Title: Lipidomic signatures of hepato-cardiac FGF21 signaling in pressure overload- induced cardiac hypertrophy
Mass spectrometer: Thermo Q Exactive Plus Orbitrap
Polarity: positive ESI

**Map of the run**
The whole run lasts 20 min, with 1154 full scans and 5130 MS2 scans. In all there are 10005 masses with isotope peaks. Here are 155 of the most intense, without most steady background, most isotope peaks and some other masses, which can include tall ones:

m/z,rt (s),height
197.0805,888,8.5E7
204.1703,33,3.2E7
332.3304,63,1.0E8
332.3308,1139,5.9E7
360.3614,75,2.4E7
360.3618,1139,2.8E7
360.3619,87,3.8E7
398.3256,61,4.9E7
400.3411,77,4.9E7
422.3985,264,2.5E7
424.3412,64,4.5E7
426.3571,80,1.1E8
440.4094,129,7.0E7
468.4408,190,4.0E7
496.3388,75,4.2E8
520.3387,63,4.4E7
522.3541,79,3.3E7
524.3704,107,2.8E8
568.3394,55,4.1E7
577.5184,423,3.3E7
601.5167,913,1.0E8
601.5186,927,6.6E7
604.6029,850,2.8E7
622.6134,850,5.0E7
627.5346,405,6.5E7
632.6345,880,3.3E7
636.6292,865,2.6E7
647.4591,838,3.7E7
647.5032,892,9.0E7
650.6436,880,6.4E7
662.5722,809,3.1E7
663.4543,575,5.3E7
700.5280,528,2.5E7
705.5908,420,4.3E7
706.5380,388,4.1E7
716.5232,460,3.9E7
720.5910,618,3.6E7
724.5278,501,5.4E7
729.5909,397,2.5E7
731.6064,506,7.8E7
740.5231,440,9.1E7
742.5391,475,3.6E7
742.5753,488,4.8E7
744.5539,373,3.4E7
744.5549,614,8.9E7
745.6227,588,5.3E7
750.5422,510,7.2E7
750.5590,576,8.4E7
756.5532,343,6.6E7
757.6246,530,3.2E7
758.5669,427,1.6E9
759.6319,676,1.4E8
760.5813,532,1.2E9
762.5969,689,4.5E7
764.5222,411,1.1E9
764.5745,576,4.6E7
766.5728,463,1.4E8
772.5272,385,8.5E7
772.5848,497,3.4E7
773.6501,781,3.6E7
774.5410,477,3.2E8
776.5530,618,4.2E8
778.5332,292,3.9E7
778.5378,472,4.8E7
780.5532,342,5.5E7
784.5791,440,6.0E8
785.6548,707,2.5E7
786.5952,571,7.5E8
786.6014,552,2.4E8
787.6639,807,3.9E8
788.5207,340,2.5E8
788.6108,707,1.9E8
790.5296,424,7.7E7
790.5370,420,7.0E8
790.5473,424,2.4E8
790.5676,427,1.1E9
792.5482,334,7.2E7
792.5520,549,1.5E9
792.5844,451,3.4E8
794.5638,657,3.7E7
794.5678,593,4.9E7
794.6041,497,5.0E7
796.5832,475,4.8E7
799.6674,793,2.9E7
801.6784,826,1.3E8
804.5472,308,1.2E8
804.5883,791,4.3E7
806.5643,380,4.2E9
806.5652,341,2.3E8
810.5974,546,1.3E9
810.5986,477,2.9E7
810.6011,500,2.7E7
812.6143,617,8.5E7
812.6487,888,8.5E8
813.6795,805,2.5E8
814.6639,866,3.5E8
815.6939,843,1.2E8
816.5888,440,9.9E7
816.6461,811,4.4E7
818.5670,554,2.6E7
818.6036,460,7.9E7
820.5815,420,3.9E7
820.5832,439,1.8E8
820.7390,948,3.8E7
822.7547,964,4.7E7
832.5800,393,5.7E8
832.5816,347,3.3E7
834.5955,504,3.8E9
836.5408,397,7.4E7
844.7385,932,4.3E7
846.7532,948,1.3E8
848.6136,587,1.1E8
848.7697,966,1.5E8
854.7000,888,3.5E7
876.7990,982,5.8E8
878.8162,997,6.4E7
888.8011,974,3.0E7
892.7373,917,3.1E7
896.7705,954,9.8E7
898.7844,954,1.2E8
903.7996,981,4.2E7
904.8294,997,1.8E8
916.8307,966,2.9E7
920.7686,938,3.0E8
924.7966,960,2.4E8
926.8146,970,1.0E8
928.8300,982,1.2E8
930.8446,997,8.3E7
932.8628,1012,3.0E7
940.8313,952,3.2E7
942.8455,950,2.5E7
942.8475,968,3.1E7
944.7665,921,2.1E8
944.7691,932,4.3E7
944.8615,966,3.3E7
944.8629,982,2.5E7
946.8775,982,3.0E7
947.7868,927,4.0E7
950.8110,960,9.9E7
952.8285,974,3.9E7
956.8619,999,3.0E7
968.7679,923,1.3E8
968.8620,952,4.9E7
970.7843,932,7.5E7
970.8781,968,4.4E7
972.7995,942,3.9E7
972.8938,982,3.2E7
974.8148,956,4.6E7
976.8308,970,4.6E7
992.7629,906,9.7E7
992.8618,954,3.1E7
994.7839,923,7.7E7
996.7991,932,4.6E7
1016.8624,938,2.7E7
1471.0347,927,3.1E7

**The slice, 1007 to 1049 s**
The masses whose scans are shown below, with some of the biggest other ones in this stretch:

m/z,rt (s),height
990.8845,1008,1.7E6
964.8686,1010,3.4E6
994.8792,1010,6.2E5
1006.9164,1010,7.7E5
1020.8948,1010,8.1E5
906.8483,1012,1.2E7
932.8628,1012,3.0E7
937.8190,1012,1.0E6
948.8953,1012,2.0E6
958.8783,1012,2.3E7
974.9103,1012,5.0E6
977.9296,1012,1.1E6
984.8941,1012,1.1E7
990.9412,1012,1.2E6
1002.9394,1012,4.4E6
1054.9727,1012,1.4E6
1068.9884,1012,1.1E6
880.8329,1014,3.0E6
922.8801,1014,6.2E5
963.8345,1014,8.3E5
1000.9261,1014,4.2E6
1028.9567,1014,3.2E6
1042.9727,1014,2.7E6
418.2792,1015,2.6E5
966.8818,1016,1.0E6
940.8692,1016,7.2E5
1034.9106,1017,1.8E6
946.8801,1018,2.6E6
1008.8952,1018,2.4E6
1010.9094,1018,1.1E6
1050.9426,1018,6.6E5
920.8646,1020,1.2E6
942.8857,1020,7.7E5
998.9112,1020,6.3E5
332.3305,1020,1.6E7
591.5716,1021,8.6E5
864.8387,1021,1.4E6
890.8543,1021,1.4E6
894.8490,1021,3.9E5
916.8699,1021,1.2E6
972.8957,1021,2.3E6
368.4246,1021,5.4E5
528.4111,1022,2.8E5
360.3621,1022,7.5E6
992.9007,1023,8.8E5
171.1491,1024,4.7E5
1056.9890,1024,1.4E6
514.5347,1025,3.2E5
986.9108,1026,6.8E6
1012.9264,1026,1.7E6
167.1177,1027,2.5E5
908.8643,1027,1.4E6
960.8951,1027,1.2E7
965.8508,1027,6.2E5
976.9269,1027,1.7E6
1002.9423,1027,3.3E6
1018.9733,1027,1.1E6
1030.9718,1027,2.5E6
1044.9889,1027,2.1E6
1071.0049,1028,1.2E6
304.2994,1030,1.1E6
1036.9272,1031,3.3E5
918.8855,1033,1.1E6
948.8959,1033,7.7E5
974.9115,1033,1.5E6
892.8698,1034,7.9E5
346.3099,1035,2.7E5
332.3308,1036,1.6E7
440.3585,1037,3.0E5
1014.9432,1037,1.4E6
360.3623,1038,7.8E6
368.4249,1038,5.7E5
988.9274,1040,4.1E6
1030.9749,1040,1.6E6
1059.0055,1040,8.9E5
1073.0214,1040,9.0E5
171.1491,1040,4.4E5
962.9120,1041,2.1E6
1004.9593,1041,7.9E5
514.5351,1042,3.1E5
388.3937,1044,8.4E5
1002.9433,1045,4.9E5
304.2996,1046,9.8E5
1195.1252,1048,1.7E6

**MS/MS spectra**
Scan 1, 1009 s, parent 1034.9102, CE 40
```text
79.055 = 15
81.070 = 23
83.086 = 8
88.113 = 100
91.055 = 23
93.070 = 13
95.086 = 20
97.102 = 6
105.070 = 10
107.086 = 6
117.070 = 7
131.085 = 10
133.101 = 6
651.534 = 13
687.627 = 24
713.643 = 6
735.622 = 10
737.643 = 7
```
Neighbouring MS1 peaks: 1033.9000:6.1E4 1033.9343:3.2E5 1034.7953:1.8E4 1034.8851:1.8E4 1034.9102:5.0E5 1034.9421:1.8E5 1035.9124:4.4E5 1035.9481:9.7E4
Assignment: Composition C67H120NO6+; not identified further. Estimated probability 0.93. Likely class: Glycerolipids.
Annotated peaks:
737.643 C49H85O4+
713.643 C47H85O4+
687.627 C45H83O4+
651.534 C43H71O4+
133.101 C10H13+
131.085 C10H11+
117.070 C9H9+
107.086 C8H11+
105.070 C8H9+
97.102 C7H13+
95.086 C7H11+
93.070 C7H9+
91.055 C7H7+
83.086 C6H11+
81.070 C6H9+
79.055 C6H7+

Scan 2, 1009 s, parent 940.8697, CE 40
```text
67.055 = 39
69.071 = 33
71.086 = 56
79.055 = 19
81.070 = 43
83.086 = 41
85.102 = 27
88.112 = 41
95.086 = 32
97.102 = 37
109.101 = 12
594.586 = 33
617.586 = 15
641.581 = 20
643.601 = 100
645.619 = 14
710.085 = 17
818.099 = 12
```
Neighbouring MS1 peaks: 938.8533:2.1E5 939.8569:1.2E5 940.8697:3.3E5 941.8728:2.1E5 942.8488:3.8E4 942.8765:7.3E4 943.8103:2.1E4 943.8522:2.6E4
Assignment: Tentative composition C61H114NO5+. Estimated probability 0.81.
Annotated peaks:
645.619 C43H81O3+
643.601 C43H79O3+
617.586 C41H77O3+
594.586 C38H76NO3+
109.101 C8H13+
97.102 C7H13+
95.086 C7H11+
85.102 C6H13+
83.086 C6H11+
81.070 C6H9+
79.055 C6H7+
71.086 C5H11+
69.071 C5H9+
67.055 C5H7+

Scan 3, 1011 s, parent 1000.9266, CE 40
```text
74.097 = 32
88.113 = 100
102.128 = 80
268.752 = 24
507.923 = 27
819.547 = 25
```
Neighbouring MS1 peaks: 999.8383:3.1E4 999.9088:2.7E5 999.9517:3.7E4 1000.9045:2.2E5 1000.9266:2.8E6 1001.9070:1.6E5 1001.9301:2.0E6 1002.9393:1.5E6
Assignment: Tentative composition C64H122NO6+. Estimated probability 0.72.

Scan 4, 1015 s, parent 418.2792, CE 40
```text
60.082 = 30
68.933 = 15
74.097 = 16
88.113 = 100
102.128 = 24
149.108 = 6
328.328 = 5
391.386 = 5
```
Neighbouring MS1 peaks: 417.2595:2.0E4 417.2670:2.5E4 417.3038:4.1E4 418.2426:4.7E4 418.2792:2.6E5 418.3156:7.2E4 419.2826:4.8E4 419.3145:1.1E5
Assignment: Tentative composition C21H40NO7+. Estimated probability 0.52.
Annotated peaks:
102.128 C6H16N+
88.113 C5H14N+
74.097 C4H12N+
60.082 C3H10N+

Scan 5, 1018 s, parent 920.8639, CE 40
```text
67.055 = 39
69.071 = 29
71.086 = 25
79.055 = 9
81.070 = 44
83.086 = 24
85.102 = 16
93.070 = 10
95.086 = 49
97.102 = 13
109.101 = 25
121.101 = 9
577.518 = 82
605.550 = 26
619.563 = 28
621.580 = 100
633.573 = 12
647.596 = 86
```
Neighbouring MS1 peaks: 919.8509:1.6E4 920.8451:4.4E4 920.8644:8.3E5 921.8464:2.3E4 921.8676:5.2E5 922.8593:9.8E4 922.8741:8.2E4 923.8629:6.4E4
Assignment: [M+NH4]+ of TG 55:1, C58H110O6 (rule-based lipid annotation).
Annotated peaks:
647.596 C42H79O4+
633.573 C40H75NO4+•
621.580 C40H77O4+
605.550 C39H73O4+
577.518 C37H69O4+
121.101 C9H13+
109.101 C8H13+
97.102 C7H13+
95.086 C7H11+
93.070 C7H9+
85.102 C6H13+
83.086 C6H11+
81.070 C6H9+
79.055 C6H7+
71.086 C5H11+
69.071 C5H9+
67.055 C5H7+

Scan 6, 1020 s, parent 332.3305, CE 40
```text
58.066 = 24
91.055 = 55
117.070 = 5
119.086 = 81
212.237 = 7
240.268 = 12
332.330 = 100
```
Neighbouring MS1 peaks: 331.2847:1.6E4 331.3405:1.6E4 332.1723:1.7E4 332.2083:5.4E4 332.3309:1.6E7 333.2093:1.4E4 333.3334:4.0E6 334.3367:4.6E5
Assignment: Tentative composition C23H42N+. Estimated probability 0.79.
Candidates for C23H42N [M]+, with the chance of each:
dodecyl-[(4-ethylphenyl)methyl]-dimethylazanium, CCCCCCCCCCCC[N+](C)(C)Cc1ccc(CC)cc1 (0.27)
Benzyl-dimethyl-tetradecylammonium, CCCCCCCCCCCCCC[N+](C)(C)Cc1ccccc1 (0.08)
dodecyl-dimethyl-(1-phenylpropan-2-yl)azanium, CCCCCCCCCCCC[N+](C)(C)C(C)Cc1ccccc1 (0.06)
other (0.59)
Annotated peaks:
332.330 precursor
240.268 C16H34N+ loss of C7H8
212.237 C14H30N+ loss of C9H12
119.086 C9H11+
117.070 C9H9+
91.055 C7H7+
58.066 C3H8N+

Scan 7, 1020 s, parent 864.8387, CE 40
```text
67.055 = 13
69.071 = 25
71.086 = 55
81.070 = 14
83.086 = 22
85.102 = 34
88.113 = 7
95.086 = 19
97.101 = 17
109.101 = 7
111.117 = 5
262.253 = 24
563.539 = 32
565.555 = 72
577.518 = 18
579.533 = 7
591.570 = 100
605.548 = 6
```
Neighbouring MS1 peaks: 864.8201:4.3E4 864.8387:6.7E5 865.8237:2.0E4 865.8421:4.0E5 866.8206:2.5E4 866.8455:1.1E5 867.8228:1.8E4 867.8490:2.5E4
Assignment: Composition C55H110NO5+; not identified further. Estimated probability 0.99.
Annotated peaks:
591.570 C39H75O3+
565.555 C37H73O3+
563.539 C37H71O3+
262.253 C18H32N+
111.117 C8H15+
109.101 C8H13+
97.101 C7H13+
95.086 C7H11+
85.102 C6H13+
83.086 C6H11+
81.070 C6H9+
71.086 C5H11+
69.071 C5H9+
67.055 C5H7+

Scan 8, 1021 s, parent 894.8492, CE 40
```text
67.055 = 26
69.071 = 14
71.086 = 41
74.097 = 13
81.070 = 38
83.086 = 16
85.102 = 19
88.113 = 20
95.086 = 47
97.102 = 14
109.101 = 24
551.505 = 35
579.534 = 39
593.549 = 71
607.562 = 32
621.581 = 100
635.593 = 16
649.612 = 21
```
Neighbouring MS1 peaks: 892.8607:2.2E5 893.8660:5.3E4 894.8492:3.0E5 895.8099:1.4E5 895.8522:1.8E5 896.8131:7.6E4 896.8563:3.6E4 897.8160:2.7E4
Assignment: Composition C56H112NO6+; not identified further. Estimated probability 0.98.
Annotated peaks:
649.612 C42H81O4+
621.581 C40H77O4+
593.549 C38H73O4+
579.534 C37H71O4+
551.505 C35H67O4+
109.101 C8H13+
97.102 C7H13+
95.086 C7H11+
85.102 C6H13+
83.086 C6H11+
81.070 C6H9+
71.086 C5H11+
69.071 C5H9+
67.055 C5H7+

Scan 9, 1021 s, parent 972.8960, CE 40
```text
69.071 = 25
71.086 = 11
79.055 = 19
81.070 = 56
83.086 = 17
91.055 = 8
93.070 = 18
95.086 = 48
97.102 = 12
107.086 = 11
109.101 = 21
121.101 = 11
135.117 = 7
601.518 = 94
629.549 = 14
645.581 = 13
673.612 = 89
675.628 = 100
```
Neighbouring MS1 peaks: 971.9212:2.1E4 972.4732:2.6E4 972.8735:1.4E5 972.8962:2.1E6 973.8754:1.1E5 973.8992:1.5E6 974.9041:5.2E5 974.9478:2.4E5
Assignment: triacylglycerol; TG 59:3; C62H114O6; [M+NH4]+.
Annotated peaks:
675.628 C44H83O4+
673.612 C44H81O4+
645.581 C42H77O4+
629.549 C41H73O4+
601.518 C39H69O4+
135.117 C10H15+
121.101 C9H13+
109.101 C8H13+
107.086 C8H11+
97.102 C7H13+
95.086 C7H11+
93.070 C7H9+
91.055 C7H7+
83.086 C6H11+
81.070 C6H9+
79.055 C6H7+
71.086 C5H11+
69.071 C5H9+

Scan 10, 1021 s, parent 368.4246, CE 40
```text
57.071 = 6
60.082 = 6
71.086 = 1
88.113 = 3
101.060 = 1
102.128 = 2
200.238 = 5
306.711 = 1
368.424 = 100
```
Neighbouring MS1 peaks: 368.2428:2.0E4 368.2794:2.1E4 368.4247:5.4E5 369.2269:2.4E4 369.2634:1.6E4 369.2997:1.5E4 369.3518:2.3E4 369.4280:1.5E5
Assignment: Composition C25H54N+; not identified further. Estimated probability 0.96.
Annotated peaks:
368.424 precursor
200.238 C13H30N+ loss of C12H24
102.128 C6H16N+
88.113 C5H14N+
71.086 C5H11+
60.082 C3H10N+
57.071 C4H9+

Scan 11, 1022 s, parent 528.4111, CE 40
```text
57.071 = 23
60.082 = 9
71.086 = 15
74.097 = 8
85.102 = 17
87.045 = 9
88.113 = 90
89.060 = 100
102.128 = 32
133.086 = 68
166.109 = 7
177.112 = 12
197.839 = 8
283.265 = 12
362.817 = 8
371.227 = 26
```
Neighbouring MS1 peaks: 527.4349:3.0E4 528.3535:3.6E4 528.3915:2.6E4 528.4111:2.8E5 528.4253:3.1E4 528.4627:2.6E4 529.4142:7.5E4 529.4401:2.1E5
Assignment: Composition C26H58NO9+; not identified further. Estimated probability 0.92.
Annotated peaks:
371.227 C16H35O9+ loss of C10H23N
283.265 C18H35O2+
166.109 C6H16NO4+
133.086 C6H13O3+
89.060 C4H9O2+
87.045 C4H7O2+
85.102 C6H13+
71.086 C5H11+
57.071 C4H9+

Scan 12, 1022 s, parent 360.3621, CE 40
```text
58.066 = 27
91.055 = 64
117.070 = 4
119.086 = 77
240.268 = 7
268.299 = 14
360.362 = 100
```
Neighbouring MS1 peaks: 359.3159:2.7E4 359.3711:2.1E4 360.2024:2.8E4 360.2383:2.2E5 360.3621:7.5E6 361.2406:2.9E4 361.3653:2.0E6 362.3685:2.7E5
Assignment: Composition C25H46N+; not identified further. Estimated probability 1.00.
Annotated peaks:
360.362 precursor
268.299 C18H38N+ loss of C7H8
240.268 C16H34N+ loss of C9H12
119.086 C9H11+
117.070 C9H9+
91.055 C7H7+
58.066 C3H8N+

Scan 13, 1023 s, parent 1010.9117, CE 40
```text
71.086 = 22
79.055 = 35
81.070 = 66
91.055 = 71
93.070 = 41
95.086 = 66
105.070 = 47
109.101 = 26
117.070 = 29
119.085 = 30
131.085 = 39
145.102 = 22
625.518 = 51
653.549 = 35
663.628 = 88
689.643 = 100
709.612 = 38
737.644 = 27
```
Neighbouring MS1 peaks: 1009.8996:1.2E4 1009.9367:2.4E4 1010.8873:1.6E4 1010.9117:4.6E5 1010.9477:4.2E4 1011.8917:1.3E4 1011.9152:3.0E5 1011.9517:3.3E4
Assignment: Level 3: TG 62:5 | C65H116O6 | [M+NH4]+.
Annotated peaks:
737.644 C49H85O4+
709.612 C47H81O4+
689.643 C45H85O4+
663.628 C43H83O4+
653.549 C43H73O4+
625.518 C41H69O4+
145.102 C11H13+
131.085 C10H11+
119.085 C9H11+
117.070 C9H9+
109.101 C8H13+
105.070 C8H9+
95.086 C7H11+
93.070 C7H9+
91.055 C7H7+
81.070 C6H9+
79.055 C6H7+
71.086 C5H11+

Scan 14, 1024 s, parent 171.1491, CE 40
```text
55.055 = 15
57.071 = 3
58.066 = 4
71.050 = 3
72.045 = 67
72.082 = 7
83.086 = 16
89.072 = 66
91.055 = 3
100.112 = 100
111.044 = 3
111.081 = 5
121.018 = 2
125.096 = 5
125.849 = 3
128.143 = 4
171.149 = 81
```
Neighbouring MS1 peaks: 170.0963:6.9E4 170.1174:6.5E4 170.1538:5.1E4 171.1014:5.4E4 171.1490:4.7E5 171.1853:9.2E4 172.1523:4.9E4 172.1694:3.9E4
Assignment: Ion C9H19N2O+, likely [M+H]+ of C9H18N2O; structure open. Estimated probability 0.91.
Annotated peaks:
171.149 precursor
128.143 C8H18N+ loss of HNCO
125.096 C8H13O+ loss of CH6N2
111.081 C7H11O+ loss of C2H8N2
100.112 C6H14N+ loss of C3H5NO
89.072 C3H9N2O+ loss of C6H10
83.086 C6H11+ loss of C3H8N2O
72.082 C4H10N+ loss of C5H9NO
72.045 C3H6NO+ loss of C6H13N
55.055 C4H7+ loss of C5H12N2O

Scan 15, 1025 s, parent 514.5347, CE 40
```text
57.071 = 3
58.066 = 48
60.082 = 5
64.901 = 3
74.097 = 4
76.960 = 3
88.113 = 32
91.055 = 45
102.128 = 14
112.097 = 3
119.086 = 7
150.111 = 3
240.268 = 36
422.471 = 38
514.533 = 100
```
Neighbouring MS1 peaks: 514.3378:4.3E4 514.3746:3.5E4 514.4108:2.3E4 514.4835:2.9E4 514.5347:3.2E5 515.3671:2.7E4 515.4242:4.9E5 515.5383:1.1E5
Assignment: Composition C36H68N+; not identified further. Estimated probability 0.95.
Annotated peaks:
514.533 precursor
422.471 C29H60N+ loss of C7H8
240.268 C16H34N+
119.086 C9H11+
102.128 C6H16N+
91.055 C7H7+
88.113 C5H14N+
74.097 C4H12N+
60.082 C3H10N+
58.066 C3H8N+
57.071 C4H9+

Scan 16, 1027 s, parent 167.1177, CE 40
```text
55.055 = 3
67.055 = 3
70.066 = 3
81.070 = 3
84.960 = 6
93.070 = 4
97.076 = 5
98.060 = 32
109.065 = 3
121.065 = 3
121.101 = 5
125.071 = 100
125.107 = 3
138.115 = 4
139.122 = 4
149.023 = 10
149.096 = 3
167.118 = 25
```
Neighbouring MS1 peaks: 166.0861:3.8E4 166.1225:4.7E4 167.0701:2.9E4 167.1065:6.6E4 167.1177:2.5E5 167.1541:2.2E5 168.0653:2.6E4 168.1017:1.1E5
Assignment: Composition C9H15N2O+; not identified further. Estimated probability 0.99.
Annotated peaks:
167.118 precursor
139.122 C8H15N2+ loss of CO
125.071 C6H9N2O+ loss of C3H6
98.060 C5H8NO+ loss of C4H7N
97.076 C5H9N2+ loss of C4H6O
93.070 C7H9+ loss of C2H6N2O

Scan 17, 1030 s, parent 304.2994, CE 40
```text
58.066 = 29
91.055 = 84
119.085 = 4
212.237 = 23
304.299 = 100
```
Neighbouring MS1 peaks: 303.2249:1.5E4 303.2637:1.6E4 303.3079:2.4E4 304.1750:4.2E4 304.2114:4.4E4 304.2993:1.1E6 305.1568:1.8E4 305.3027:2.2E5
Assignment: [M]+ of C21H38N: Benzododecinium, CCCCCCCCCCCC[N+](C)(C)Cc1ccccc1, or an isomer much like it. Estimated probability 0.97. Likely class: Benzene and substituted derivatives.
Annotated peaks:
304.299 precursor
212.237 C14H30N+ loss of C7H8
119.085 C9H11+ loss of C12H27N
91.055 C7H7+
58.066 C3H8N+

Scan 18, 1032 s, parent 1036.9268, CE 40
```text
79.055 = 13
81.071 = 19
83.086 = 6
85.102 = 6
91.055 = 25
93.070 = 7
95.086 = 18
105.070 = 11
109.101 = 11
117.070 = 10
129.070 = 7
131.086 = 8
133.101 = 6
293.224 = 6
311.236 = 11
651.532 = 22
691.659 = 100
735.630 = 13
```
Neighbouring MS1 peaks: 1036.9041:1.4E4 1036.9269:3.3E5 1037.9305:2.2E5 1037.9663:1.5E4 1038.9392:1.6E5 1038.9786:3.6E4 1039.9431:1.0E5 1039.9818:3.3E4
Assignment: Ion C67H122NO6+, likely [M+NH4]+ of C67H118O6; structure open. Estimated probability 0.96. Likely class: Glycerolipids.
Annotated peaks:
735.630 C49H83O4+
691.659 C45H87O4+
311.236 C22H31O+
133.101 C10H13+
131.086 C10H11+
129.070 C10H9+
117.070 C9H9+
109.101 C8H13+
105.070 C8H9+
95.086 C7H11+
93.070 C7H9+
91.055 C7H7+
85.102 C6H13+
83.086 C6H11+
81.071 C6H9+
79.055 C6H7+

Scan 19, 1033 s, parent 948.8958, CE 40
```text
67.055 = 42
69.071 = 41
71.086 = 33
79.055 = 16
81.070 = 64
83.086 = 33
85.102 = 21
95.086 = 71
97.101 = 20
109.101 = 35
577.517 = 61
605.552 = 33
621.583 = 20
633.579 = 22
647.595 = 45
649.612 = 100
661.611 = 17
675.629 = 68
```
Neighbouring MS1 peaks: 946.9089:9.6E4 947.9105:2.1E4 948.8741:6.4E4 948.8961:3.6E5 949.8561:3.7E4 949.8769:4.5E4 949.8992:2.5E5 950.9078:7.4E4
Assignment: Composition C60H118NO6+; not identified further. Estimated probability 0.99.
Annotated peaks:
675.629 C44H83O4+
661.611 C43H81O4+
649.612 C42H81O4+
621.583 C40H77O4+
605.552 C39H73O4+
577.517 C37H69O4+
109.101 C8H13+
97.101 C7H13+
95.086 C7H11+
85.102 C6H13+
83.086 C6H11+
81.070 C6H9+
79.055 C6H7+
71.086 C5H11+
69.071 C5H9+
67.055 C5H7+

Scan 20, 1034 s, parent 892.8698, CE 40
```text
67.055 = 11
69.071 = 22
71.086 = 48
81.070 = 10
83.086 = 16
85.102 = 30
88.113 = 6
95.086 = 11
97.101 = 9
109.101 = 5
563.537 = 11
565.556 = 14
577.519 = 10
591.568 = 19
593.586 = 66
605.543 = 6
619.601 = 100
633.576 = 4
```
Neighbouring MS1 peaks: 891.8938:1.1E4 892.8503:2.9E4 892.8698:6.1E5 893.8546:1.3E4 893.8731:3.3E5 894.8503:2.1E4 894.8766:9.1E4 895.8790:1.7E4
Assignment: Composition C57H114NO5+; not identified further. Estimated probability 0.99. Likely class: Glycerolipids.
Annotated peaks:
619.601 C41H79O3+
593.586 C39H77O3+
565.556 C37H73O3+
109.101 C8H13+
97.101 C7H13+
95.086 C7H11+
85.102 C6H13+
83.086 C6H11+
81.070 C6H9+
71.086 C5H11+
69.071 C5H9+
67.055 C5H7+

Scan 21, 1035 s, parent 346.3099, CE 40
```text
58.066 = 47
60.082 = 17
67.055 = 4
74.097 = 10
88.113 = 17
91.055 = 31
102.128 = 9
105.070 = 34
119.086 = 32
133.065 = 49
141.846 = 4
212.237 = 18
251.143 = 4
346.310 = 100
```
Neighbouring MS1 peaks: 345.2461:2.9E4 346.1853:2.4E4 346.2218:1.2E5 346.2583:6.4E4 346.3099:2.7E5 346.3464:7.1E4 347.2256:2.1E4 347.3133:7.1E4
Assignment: Composition C23H40NO+; not identified further. Estimated probability 0.98.
Annotated peaks:
346.310 precursor
212.237 C14H30N+ loss of C9H10O
133.065 C9H9O+
119.086 C9H11+
105.070 C8H9+
102.128 C6H16N+
91.055 C7H7+
88.113 C5H14N+
74.097 C4H12N+
67.055 C5H7+
60.082 C3H10N+
58.066 C3H8N+

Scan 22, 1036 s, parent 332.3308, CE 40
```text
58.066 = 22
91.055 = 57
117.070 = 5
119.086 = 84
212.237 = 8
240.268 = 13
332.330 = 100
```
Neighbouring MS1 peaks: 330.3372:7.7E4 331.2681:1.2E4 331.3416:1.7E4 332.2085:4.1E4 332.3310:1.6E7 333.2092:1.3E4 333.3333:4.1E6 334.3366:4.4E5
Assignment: Tentative composition C23H42N+. Estimated probability 0.79.
Annotated peaks:
332.330 precursor
240.268 C16H34N+ loss of C7H8
212.237 C14H30N+ loss of C9H12
119.086 C9H11+
117.070 C9H9+
91.055 C7H7+
58.066 C3H8N+

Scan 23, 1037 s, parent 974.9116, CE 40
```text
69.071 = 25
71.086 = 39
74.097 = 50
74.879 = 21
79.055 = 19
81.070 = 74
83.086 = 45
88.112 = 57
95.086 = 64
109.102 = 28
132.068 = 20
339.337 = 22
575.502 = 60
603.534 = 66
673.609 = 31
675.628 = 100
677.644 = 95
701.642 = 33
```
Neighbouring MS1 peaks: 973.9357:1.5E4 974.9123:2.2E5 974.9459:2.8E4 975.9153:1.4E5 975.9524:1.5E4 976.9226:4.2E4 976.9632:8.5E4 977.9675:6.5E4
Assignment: Composition C62H120NO6+; not identified further. Estimated probability 0.98.
Annotated peaks:
701.642 C46H85O4+
677.644 C44H85O4+
675.628 C44H83O4+
603.534 C39H71O4+
575.502 C37H67O4+
109.102 C8H13+
95.086 C7H11+
83.086 C6H11+
81.070 C6H9+
79.055 C6H7+
71.086 C5H11+
69.071 C5H9+

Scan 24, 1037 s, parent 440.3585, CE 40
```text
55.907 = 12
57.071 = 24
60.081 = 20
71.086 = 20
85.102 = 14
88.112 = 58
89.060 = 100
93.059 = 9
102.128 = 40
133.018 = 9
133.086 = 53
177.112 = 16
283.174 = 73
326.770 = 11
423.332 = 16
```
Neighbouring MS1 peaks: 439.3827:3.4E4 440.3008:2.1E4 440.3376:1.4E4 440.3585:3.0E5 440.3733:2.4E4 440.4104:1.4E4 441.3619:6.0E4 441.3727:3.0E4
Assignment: Tentative composition C22H50NO7+. Estimated probability 0.87.
Annotated peaks:
423.332 C22H47O7+ loss of NH3
283.174 C12H27O7+ loss of C10H23N
177.112 C8H17O4+
133.086 C6H13O3+
89.060 C4H9O2+
85.102 C6H13+
71.086 C5H11+
57.071 C4H9+

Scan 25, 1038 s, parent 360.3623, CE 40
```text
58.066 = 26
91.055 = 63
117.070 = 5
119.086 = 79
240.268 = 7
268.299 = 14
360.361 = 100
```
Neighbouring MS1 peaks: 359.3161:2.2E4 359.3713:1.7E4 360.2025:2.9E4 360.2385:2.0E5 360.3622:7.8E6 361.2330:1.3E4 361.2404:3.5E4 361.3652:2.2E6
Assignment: Ion C25H46N+, likely [M]+ of C25H46N; structure open. Estimated probability 0.97. Likely class: Benzene and substituted derivatives.
Candidates for C25H46N [M]+, with the chance of each:
(4-ethylphenyl)methyl-dimethyl-tetradecylazanium, CCCCCCCCCCCCCC[N+](C)(C)Cc1ccc(CC)cc1 (0.49)
Cetalkonium, CCCCCCCCCCCCCCCC[N+](C)(C)Cc1ccccc1 (0.13)
other (0.38)
Annotated peaks:
360.361 precursor
240.268 C16H34N+ loss of C9H12
119.086 C9H11+
117.070 C9H9+
91.055 C7H7+
58.066 C3H8N+

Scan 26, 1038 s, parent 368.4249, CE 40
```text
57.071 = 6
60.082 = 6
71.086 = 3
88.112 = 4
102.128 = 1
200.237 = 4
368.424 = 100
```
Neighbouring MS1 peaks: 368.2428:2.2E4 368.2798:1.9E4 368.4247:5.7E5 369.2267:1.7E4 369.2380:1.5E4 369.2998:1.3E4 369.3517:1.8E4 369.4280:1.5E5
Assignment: Composition C25H54N+; not identified further. Estimated probability 0.96.
Annotated peaks:
368.424 precursor
200.237 C13H30N+ loss of C12H24
102.128 C6H16N+
88.112 C5H14N+
71.086 C5H11+
60.082 C3H10N+
57.071 C4H9+

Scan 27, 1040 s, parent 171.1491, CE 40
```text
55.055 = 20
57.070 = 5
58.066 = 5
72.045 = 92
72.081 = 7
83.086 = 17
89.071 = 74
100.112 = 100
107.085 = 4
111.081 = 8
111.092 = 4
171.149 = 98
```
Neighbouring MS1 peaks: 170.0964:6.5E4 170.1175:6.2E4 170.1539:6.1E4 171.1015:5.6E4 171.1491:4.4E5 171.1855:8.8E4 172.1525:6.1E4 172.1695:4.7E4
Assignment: Ion C9H19N2O+, likely [M+H]+ of C9H18N2O; structure open. Estimated probability 0.91.
Annotated peaks:
171.149 precursor
111.092 C6H11N2+ loss of C3H8O
111.081 C7H11O+ loss of C2H8N2
100.112 C6H14N+ loss of C3H5NO
89.071 C3H9N2O+ loss of C6H10
83.086 C6H11+ loss of C3H8N2O
72.081 C4H10N+ loss of C5H9NO
72.045 C3H6NO+ loss of C6H13N
58.066 C3H8N+ loss of C6H11NO
57.070 C4H9+ loss of C5H10N2O
55.055 C4H7+ loss of C5H12N2O

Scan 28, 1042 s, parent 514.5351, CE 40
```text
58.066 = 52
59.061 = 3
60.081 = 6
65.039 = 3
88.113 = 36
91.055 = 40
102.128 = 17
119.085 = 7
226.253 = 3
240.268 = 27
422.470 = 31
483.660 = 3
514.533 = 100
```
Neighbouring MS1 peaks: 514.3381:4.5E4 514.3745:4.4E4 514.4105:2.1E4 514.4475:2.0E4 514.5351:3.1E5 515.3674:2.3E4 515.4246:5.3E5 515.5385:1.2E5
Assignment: Ion C36H68N+, likely [M]+ of C36H68N; structure open. Estimated probability 0.95.
Annotated peaks:
514.533 precursor
240.268 C16H34N+
226.253 C15H32N+
119.085 C9H11+
102.128 C6H16N+
91.055 C7H7+
88.113 C5H14N+
65.039 C5H5+
60.081 C3H10N+
58.066 C3H8N+

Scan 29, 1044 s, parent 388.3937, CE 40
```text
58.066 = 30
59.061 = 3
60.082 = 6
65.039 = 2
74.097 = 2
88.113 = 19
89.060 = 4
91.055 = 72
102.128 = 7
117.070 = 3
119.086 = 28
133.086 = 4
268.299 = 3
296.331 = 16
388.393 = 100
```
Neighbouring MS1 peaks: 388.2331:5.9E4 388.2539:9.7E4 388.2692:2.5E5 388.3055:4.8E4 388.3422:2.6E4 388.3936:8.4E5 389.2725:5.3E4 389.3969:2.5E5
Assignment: Composition C27H50N+; not identified further. Estimated probability 1.00. Likely class: Benzene and substituted derivatives.
Annotated peaks:
388.393 precursor
296.331 C20H42N+ loss of C7H8
268.299 C18H38N+ loss of C9H12
119.086 C9H11+
117.070 C9H9+
102.128 C6H16N+
91.055 C7H7+
88.113 C5H14N+
60.082 C3H10N+
58.066 C3H8N+

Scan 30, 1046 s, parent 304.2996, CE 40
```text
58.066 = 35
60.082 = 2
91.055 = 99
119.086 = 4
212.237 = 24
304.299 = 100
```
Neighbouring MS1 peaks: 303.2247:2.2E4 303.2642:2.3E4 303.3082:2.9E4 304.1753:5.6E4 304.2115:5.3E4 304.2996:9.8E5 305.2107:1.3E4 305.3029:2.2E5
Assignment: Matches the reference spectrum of Benzododecinium. Formula C21H38N, ion [M]+, structure CCCCCCCCCCCC[N+](C)(C)Cc1ccccc1. Chain, branch and double-bond positions are not determined.
Annotated peaks:
304.299 precursor
212.237 C14H30N+ loss of C7H8
91.055 C7H7+
58.066 C3H8N+

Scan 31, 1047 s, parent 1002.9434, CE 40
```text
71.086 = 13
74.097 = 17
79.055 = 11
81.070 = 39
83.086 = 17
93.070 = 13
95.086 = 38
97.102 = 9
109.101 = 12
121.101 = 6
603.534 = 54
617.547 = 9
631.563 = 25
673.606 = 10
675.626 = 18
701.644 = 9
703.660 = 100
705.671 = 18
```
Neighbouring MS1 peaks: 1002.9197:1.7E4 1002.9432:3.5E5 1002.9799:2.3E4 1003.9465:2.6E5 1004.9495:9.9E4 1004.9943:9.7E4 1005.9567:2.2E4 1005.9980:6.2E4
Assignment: Composition C64H124NO6+; not identified further. Estimated probability 0.99.
Annotated peaks:
703.660 C46H87O4+
701.644 C46H85O4+
603.534 C39H71O4+
121.101 C9H13+
109.101 C8H13+
97.102 C7H13+
95.086 C7H11+
93.070 C7H9+
83.086 C6H11+
81.070 C6H9+
79.055 C6H7+
71.086 C5H11+

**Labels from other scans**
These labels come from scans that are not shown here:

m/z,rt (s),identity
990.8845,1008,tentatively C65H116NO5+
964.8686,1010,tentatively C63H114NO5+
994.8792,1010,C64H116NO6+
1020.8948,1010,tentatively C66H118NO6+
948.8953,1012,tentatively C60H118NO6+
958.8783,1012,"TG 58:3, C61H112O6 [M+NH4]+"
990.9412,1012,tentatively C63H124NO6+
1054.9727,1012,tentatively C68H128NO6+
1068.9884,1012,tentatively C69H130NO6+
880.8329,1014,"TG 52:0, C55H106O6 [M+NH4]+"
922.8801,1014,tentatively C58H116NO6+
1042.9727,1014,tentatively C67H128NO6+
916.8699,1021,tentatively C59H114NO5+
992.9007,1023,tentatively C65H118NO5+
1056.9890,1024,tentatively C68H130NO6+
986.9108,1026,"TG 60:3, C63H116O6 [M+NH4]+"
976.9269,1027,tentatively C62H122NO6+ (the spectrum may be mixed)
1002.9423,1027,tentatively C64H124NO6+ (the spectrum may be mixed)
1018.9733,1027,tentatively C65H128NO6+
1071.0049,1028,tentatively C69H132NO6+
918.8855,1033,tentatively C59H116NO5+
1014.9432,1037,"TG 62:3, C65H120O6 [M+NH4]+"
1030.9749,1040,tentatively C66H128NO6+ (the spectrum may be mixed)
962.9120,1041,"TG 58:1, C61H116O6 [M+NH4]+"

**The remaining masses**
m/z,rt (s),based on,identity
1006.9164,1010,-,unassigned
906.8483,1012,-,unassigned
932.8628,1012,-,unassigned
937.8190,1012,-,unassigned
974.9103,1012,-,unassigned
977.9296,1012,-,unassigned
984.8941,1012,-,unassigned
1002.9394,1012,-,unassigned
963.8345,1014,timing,probably [M+Na]+ of the molecule that gives 958.8783 (TG 58:3)
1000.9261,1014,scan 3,tentatively C64H122NO6+
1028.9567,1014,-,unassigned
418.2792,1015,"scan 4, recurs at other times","tentatively C21H40NO7+ (perhaps background, or a peak's tail)"
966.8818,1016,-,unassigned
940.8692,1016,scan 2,tentatively C61H114NO5+
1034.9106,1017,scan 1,C67H120NO6+
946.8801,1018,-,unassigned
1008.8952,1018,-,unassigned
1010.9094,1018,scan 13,"TG 62:5, C65H116O6 [M+NH4]+"
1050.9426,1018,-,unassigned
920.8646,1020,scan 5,"TG 55:1, C58H110O6 [M+NH4]+"
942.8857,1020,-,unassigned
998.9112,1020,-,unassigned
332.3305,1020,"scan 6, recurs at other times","tentatively C23H42N+ (perhaps background, or a peak's tail)"
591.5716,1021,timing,probably an in-source fragment of the molecule that gives 864.8387 (C55H110NO5+)
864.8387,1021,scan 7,C55H110NO5+
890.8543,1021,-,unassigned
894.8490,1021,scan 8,C56H112NO6+
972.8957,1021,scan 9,"TG 59:3, C62H114O6 [M+NH4]+"
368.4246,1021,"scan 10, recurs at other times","C25H54N+ (perhaps background, or a peak's tail)"
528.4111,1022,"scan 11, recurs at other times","C26H58NO9+ (perhaps background, or a peak's tail)"
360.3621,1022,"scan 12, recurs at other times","C25H46N+ (perhaps background, or a peak's tail)"
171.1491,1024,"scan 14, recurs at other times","probably C9H18N2O [M+H]+ (perhaps background, or a peak's tail)"
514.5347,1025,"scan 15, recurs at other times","C36H68N+ (perhaps background, or a peak's tail)"
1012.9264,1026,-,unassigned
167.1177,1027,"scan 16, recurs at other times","C9H15N2O+ (perhaps background, or a peak's tail)"
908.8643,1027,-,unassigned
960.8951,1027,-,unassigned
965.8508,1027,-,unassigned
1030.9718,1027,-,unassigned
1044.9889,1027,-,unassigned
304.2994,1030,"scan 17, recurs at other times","Benzododecinium or an isomer, C21H38N [M]+, usually a lab contaminant (perhaps background, or a peak's tail)"
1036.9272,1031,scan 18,probably C67H118O6 [M+NH4]+
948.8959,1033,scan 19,C60H118NO6+
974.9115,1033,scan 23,C62H120NO6+
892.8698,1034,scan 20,C57H114NO5+
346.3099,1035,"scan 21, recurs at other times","C23H40NO+ (perhaps background, or a peak's tail)"
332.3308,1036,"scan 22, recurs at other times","tentatively C23H42N+ (perhaps background, or a peak's tail)"
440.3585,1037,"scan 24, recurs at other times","tentatively C22H50NO7+ (perhaps background, or a peak's tail)"
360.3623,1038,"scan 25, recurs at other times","probably C25H46N [M]+ (perhaps background, or a peak's tail)"
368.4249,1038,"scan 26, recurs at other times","C25H54N+ (perhaps background, or a peak's tail)"
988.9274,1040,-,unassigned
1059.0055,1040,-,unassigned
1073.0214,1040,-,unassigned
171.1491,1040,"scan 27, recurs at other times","probably C9H18N2O [M+H]+ (perhaps background, or a peak's tail)"
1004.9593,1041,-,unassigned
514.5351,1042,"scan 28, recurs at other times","probably C36H68N [M]+ (perhaps background, or a peak's tail)"
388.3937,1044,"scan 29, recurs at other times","C27H50N+ (perhaps background, or a peak's tail)"
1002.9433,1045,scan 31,C64H124NO6+
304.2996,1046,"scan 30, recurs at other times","putatively Benzododecinium or an isomer, C21H38N [M]+, usually a lab contaminant (perhaps background, or a peak's tail)"
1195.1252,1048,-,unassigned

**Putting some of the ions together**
- At 1012 s, 2 masses probably come from one molecule, TG 58:3 (C61H112O6): 958.8783 [M+NH4]+ and 963.8345 [M+Na]+.